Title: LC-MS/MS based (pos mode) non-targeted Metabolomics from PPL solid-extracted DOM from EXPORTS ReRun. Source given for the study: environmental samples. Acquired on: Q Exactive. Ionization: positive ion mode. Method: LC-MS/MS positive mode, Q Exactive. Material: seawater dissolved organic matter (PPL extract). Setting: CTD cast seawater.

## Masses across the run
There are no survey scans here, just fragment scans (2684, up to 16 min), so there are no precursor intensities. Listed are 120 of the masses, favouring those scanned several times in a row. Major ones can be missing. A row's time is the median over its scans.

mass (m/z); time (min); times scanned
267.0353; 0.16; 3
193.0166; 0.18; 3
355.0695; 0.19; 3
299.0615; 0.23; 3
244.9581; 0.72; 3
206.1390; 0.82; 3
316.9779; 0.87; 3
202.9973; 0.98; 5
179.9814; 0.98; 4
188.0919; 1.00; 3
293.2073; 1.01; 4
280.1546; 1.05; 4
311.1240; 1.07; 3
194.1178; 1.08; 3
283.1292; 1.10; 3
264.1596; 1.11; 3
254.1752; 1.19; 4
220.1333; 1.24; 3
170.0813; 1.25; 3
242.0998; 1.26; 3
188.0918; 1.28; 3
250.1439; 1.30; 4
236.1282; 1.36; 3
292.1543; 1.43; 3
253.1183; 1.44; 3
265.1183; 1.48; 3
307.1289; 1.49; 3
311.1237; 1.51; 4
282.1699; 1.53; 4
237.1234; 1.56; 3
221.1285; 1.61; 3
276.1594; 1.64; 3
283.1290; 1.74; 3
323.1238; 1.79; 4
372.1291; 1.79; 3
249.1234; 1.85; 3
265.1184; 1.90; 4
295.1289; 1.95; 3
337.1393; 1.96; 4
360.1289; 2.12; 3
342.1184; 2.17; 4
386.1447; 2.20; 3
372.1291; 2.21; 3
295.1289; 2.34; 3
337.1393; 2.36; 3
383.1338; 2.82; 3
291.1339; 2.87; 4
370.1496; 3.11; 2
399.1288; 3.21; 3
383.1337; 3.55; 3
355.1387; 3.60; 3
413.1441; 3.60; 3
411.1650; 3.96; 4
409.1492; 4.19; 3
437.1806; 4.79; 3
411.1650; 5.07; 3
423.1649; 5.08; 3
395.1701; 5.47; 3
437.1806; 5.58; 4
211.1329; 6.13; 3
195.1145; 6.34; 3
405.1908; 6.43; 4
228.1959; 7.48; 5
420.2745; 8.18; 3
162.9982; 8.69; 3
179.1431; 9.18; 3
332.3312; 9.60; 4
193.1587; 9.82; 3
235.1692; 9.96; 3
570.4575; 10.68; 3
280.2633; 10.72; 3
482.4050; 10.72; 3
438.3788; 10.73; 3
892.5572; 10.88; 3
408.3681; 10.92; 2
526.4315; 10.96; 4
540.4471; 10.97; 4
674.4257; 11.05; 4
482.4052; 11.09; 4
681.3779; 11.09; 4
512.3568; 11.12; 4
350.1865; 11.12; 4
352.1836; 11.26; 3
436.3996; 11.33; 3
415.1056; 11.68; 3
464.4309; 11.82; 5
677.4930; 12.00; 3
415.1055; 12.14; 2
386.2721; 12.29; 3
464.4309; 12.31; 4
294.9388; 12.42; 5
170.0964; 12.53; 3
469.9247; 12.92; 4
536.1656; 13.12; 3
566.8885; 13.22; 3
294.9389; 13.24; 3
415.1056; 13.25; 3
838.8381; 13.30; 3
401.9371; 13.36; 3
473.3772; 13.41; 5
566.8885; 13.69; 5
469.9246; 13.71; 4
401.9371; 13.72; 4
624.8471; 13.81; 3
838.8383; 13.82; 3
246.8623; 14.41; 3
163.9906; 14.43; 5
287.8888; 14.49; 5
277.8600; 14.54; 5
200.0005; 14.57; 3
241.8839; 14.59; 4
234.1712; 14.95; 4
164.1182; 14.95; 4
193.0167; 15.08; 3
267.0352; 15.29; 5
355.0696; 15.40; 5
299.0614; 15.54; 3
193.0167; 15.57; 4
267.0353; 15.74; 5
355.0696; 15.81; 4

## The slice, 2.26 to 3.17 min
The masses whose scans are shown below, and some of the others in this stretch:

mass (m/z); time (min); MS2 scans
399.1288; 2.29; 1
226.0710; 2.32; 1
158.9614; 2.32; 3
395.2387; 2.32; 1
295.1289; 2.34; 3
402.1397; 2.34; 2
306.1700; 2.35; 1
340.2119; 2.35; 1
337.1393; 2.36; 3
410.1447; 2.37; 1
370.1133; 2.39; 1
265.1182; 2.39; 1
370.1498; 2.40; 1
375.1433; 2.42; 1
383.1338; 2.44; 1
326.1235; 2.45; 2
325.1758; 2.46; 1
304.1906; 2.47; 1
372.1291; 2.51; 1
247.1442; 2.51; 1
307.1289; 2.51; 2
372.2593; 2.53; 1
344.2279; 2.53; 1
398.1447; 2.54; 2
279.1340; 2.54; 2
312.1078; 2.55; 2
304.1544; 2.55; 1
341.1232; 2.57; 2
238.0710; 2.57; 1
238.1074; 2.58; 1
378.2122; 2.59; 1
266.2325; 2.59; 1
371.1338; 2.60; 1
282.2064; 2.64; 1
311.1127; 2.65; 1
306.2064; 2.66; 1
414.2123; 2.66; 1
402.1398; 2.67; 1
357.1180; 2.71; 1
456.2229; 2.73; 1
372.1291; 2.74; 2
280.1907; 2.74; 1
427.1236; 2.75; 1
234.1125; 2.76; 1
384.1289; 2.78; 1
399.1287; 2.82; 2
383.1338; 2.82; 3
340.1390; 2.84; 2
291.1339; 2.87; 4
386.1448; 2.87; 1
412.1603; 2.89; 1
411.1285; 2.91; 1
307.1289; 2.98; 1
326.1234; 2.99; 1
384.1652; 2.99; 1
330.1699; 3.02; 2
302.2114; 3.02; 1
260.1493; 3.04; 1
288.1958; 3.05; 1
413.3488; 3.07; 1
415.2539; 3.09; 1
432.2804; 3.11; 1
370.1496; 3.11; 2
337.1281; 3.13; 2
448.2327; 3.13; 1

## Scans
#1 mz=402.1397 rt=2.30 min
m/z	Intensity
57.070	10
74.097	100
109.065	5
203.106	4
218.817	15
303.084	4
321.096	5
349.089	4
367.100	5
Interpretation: Ion formula probably C17H24NO10+. This ion alone may not settle the call.
Assigned peaks:
109.065 C7H9O+
74.097 C4H12N+
57.070 C4H9+

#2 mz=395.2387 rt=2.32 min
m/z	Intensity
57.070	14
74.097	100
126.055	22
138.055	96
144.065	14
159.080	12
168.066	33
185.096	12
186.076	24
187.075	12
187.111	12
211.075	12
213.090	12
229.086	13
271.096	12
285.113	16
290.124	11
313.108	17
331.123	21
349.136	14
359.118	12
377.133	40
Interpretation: Small ions: 168.066 C8H10NO3+, 138.055 C7H8NO2+, 74.097 C4H12N+, 57.070 C4H9+.

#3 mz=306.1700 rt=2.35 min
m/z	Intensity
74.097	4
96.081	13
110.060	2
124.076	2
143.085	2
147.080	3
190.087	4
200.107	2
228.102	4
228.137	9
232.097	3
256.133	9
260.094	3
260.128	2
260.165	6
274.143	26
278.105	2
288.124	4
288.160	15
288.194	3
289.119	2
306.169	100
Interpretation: C17H24NO4+; most likely C17H23NO4 as [M+H]+. No structure assigned.

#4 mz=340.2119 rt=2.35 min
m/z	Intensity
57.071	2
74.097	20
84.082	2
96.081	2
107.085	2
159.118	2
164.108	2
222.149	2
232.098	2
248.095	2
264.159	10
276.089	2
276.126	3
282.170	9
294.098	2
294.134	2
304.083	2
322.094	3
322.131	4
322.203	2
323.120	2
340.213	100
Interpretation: Ion formula probably C18H30NO5+.

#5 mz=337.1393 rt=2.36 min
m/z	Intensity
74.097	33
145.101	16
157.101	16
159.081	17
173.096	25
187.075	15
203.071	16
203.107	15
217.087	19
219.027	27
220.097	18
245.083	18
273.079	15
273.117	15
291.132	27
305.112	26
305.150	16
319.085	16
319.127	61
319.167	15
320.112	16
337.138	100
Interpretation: Small ions: 159.081 C11H11O+, 157.101 C12H13+, 145.101 C11H13+, 74.097 C4H12N+.

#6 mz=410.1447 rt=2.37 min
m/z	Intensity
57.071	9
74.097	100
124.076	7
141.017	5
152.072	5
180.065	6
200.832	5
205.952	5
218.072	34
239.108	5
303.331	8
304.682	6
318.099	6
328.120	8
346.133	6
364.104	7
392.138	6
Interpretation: Ion formula probably C19H24NO9+. This ion alone may not settle the call.
Assigned peaks:
364.104 C17H18NO8+ (C2H6O lost)
239.108 C16H15O2+ (C3H9NO7 lost)
152.072 C8H10NO2+
124.076 C7H10NO+
74.097 C4H12N+
57.071 C4H9+

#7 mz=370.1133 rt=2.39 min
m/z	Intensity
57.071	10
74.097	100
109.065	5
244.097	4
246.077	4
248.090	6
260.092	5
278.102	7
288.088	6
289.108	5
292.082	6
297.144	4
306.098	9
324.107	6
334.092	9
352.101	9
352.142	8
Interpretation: Ion formula probably C16H20NO9+. A better scan would help confirm this.
Assigned peaks:
306.098 C15H16NO6+ (CH2O2 + H2O lost)
292.082 C14H14NO6+ (C2H6O3 lost)
288.088 C15H14NO5+
260.092 C14H14NO4+ (C2H6O5 lost)
246.077 C13H12NO4+ (C3H8O5 lost)
244.097 C14H14NO3+ (C2H6O6 lost)
109.065 C7H9O+
74.097 C4H12N+
57.071 C4H9+

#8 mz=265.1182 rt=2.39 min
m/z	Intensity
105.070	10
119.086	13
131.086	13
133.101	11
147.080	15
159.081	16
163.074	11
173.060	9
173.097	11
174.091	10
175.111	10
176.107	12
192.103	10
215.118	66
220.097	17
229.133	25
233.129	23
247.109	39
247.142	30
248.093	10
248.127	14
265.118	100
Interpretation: The ion is C13H17N2O4+.

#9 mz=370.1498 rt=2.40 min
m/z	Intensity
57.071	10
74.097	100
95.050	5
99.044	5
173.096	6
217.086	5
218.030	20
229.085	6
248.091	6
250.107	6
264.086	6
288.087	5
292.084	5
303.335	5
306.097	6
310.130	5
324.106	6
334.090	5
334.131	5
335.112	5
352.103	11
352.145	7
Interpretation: Ion formula probably C17H24NO8+.
Assigned peaks:
310.130 C15H20NO6+ (C2H4O2 lost)
306.097 C15H16NO6+
288.087 C15H14NO5+
250.107 C13H16NO4+ (C4H8O4 lost)
218.030 C7H8NO7+ (C10H16O lost)
217.086 C13H13O3+ (C4H11NO5 lost)
173.096 C12H13O+ (C5H11NO7 lost)
99.044 C5H7O2+
95.050 C6H7O+
74.097 C4H12N+
57.071 C4H9+

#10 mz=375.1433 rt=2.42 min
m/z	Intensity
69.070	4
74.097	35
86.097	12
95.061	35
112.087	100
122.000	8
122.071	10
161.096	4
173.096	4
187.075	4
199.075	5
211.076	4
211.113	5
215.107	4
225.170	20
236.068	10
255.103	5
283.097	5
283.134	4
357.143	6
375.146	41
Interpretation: Small ions: 112.087 C5H10N3+, 95.061 C5H7N2+, 86.097 C5H12N+, 74.097 C4H12N+.

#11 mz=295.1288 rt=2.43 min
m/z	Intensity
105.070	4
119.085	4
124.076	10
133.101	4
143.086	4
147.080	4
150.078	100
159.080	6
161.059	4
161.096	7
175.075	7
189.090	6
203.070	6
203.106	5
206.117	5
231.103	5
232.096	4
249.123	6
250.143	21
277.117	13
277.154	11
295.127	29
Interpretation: The ion is C14H19N2O5+. A better scan would help confirm this.

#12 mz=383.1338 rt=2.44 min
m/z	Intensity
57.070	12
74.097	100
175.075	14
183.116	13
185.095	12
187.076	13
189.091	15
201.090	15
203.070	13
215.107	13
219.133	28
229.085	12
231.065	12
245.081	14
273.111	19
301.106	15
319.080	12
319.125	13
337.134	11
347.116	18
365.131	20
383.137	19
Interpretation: The ion is C18H23O9+. A better scan would help confirm this.

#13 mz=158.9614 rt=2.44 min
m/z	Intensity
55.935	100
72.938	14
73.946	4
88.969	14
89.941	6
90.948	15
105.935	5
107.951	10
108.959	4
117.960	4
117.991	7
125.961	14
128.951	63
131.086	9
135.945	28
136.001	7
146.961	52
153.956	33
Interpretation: Reads as salt cluster ion.

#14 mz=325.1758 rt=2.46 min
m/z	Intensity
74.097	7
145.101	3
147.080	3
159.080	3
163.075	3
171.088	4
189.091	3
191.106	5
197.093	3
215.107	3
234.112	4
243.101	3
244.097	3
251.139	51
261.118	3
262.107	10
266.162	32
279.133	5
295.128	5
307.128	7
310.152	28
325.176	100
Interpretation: Reads as calcium adduct ion (CaC10H29N4O5+).

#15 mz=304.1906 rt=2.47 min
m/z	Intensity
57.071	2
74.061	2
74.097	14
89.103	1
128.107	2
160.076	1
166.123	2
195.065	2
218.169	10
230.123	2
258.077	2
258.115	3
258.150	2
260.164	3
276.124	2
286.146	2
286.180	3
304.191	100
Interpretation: Ion formula probably C18H26NO3+.

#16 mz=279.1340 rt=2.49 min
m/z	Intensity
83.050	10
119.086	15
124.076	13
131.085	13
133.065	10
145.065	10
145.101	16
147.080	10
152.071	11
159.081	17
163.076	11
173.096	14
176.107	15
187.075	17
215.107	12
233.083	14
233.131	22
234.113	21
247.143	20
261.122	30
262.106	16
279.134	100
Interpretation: Ion formula probably C14H19N2O4+. A better scan would help confirm this.
Assigned peaks:
279.134 C14H19N2O4+ (precursor)
234.113 C13H16NO3+ (CH3NO lost)
187.075 C12H11O2+ (C2H8N2O2 lost)
176.107 C11H14NO+ (C3H5NO3 lost)
173.096 C12H13O+ (C2H6N2O3 lost)
163.076 C10H11O2+ (C4H8N2O2 lost)
159.081 C11H11O+ (C3H8N2O3 lost)
152.071 C8H10NO2+ (C6H9NO2 lost)
147.080 C10H11O+ (C4H8N2O3 lost)
145.101 C11H13+ (C3H6N2O4 lost)
145.065 C10H9O+ (C4H10N2O3 lost)
133.065 C9H9O+ (C5H10N2O3 lost)
131.085 C10H11+ (C4H8N2O4 lost)
124.076 C7H10NO+ (C7H9NO3 lost)
119.086 C9H11+ (C5H8N2O4 lost)
83.050 C5H7O+ (C9H12N2O3 lost)

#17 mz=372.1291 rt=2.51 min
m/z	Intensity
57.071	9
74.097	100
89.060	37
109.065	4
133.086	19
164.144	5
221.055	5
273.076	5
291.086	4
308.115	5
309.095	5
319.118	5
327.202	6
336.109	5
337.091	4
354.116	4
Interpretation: Ion formula probably C16H22NO9+.
Assigned peaks:
336.109 C16H18NO7+ (2 H2O lost)
291.086 C15H15O6+
273.076 C15H13O5+
164.144 C11H18N+
133.086 C6H13O3+
109.065 C7H9O+
89.060 C4H9O2+
74.097 C4H12N+
57.071 C4H9+

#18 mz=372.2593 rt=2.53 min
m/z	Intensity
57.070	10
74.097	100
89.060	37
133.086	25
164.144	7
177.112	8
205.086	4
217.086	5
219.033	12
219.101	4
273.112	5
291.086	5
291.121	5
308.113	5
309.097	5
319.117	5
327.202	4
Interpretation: Ion formula probably C16H38NO8+.
Assigned peaks:
327.202 C14H31O8+ (C2H7N lost)
177.112 C8H17O4+
164.144 C11H18N+
133.086 C6H13O3+
89.060 C4H9O2+
57.070 C4H9+

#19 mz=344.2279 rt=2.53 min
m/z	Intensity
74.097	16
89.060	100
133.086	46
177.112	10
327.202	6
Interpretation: [M+NH4]+ of C14H30O8: heptaethylene glycol, OCCOCCOCCOCCOCCOCCOCCO.
Assigned peaks:
327.202 C14H31O8+ (NH3 lost)
177.112 C8H17O4+ (piece *CCOCCOCCOCCO)
133.086 C6H13O3+ (piece *CCOCCOCCO)
89.060 C4H9O2+ (piece *CCOCCO)
Chance of each structure for C14H30O8 [M+NH4]+:
heptaethylene glycol, OCCOCCOCCOCCOCCOCCOCCO (0.94)
other (0.06)

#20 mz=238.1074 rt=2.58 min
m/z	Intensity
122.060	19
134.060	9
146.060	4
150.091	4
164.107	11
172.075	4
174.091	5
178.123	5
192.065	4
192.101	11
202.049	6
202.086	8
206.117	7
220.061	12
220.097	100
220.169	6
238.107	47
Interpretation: C12H16NO4+; most likely C12H15NO4 as [M+H]+. No structure assigned.
Assigned peaks:
238.107 C12H16NO4+ (precursor)
220.097 C12H14NO3+ (H2O lost)
174.091 C11H12NO+ (CH2O2 + H2O lost)
164.107 C10H14NO+ (C2H2O3 lost)
150.091 C9H12NO+ (C3H4O3 lost)
146.060 C9H8NO+ (C3H8O3 lost)
134.060 C8H8NO+ (C4H8O3 lost)
122.060 C7H8NO+ (C5H8O3 lost)

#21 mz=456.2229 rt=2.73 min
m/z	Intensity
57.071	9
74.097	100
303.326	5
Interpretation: Small ions: 74.097 C4H12N+. Candidate ion formulas, none certain: C22H34NO9+, score 0.18.

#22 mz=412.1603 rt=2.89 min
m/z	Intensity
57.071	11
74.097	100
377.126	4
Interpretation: Ion formula probably C19H26NO9+. This ion alone may not settle the call.
Assigned peaks:
74.097 C4H12N+
57.071 C4H9+

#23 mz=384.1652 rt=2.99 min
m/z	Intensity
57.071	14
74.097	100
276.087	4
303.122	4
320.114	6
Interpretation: The ion is C18H26NO8+.
Assigned peaks:
320.114 C16H18NO6+
57.071 C4H9+

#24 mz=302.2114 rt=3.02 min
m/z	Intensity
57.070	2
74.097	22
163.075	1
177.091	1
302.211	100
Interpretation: The ion is C19H28NO2+.
Assigned peaks:
302.211 C19H28NO2+ (precursor)
177.091 C11H13O2+ (C8H15N lost)
163.075 C10H11O2+ (C9H17N lost)
74.097 C4H12N+
57.070 C4H9+

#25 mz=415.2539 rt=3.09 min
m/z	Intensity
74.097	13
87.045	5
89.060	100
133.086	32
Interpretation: [M+H]+ of C18H38O10: Nonaethylene glycol, OCCOCCOCCOCCOCCOCCOCCOCCOCCO. Class: Organooxygen compounds.
Assigned peaks:
133.086 C6H13O3+ (piece *CCOCCOCCO)
89.060 C4H9O2+ (piece *CCOCCO)
87.045 C4H7O2+
Chance of each structure for C18H38O10 [M+H]+:
Nonaethylene glycol, OCCOCCOCCOCCOCCOCCOCCOCCOCCO (0.91)
other (0.09)

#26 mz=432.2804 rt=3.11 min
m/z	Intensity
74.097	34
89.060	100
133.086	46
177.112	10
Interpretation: Comes out with scan 25, and together they fit one molecule, C18H38O10, as [M+H]+ there and [M+NH4]+ here. That would make the ion C18H42NO10+.
Assigned peaks:
177.112 C8H17O4+
133.086 C6H13O3+
89.060 C4H9O2+

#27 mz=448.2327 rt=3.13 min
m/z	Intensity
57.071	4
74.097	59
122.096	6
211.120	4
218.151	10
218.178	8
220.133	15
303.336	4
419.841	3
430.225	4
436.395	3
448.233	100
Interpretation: Best formula C24H33NO7 as [M+H]+; not identified further.
Assigned peaks:
448.233 C24H34NO7+ (precursor)
220.133 C13H18NO2+
122.096 C8H12N+
74.097 C4H12N+
57.071 C4H9+

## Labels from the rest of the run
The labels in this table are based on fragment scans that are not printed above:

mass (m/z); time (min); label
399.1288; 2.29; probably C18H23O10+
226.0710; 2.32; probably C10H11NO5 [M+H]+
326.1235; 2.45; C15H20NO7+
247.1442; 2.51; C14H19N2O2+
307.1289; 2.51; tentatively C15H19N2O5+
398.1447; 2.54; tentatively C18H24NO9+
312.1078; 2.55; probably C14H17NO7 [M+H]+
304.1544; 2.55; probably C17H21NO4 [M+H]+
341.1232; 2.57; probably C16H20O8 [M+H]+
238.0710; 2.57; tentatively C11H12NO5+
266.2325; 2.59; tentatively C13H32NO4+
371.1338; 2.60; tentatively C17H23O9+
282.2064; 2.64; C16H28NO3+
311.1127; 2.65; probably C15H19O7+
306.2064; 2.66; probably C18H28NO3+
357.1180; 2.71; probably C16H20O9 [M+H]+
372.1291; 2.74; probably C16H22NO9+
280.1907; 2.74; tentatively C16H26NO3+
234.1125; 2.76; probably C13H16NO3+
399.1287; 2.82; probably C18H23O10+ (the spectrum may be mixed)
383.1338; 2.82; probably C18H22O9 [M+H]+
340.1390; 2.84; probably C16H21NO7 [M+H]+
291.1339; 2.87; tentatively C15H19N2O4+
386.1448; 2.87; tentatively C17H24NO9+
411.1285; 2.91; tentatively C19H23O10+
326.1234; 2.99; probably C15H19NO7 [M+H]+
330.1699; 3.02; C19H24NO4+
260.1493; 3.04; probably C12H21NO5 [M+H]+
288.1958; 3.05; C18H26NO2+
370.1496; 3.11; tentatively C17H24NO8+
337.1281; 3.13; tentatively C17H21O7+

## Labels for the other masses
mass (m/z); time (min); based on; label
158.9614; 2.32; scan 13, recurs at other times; probably a salt cluster ion (perhaps background, or a peak's tail)
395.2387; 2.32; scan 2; not assigned
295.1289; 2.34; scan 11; probably C14H19N2O5+
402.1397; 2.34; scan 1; tentatively C17H24NO10+
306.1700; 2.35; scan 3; probably C17H23NO4 [M+H]+
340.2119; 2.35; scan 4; tentatively C18H30NO5+
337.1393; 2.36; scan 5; not assigned
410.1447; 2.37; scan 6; tentatively C19H24NO9+
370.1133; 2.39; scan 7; tentatively C16H20NO9+
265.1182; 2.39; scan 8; probably C13H17N2O4+
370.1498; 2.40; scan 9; tentatively C17H24NO8+
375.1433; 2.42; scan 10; not assigned
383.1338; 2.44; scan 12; probably C18H23O9+
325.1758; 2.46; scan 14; probably a calcium adduct ion
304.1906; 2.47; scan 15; tentatively C18H26NO3+
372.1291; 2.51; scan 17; tentatively C16H22NO9+
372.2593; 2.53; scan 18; tentatively C16H38NO8+
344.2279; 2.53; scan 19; heptaethylene glycol, C14H30O8 [M+NH4]+, usually a lab contaminant
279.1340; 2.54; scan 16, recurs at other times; tentatively C14H19N2O4+ (perhaps background, or a peak's tail)
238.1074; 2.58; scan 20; probably C12H15NO4 [M+H]+
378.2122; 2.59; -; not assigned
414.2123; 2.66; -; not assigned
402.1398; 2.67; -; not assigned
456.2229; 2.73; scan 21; not assigned
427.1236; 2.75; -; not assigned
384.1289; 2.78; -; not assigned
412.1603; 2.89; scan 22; tentatively C19H26NO9+
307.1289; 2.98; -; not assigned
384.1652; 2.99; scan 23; C18H26NO8+
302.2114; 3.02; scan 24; C19H28NO2+
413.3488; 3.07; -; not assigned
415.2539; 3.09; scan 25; Nonaethylene glycol, C18H38O10 [M+H]+, usually a lab contaminant
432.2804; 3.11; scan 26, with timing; probably [M+NH4]+ of the molecule that gives 415.2539 (Nonaethylene glycol), usually a lab contaminant
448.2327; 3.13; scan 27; probably C24H33NO7 [M+H]+

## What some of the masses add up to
- At 3.09 min, 2 masses probably come from one molecule, Nonaethylene glycol (C18H38O10), usually a lab contaminant: 415.2539 [M+H]+ and 432.2804 [M+NH4]+.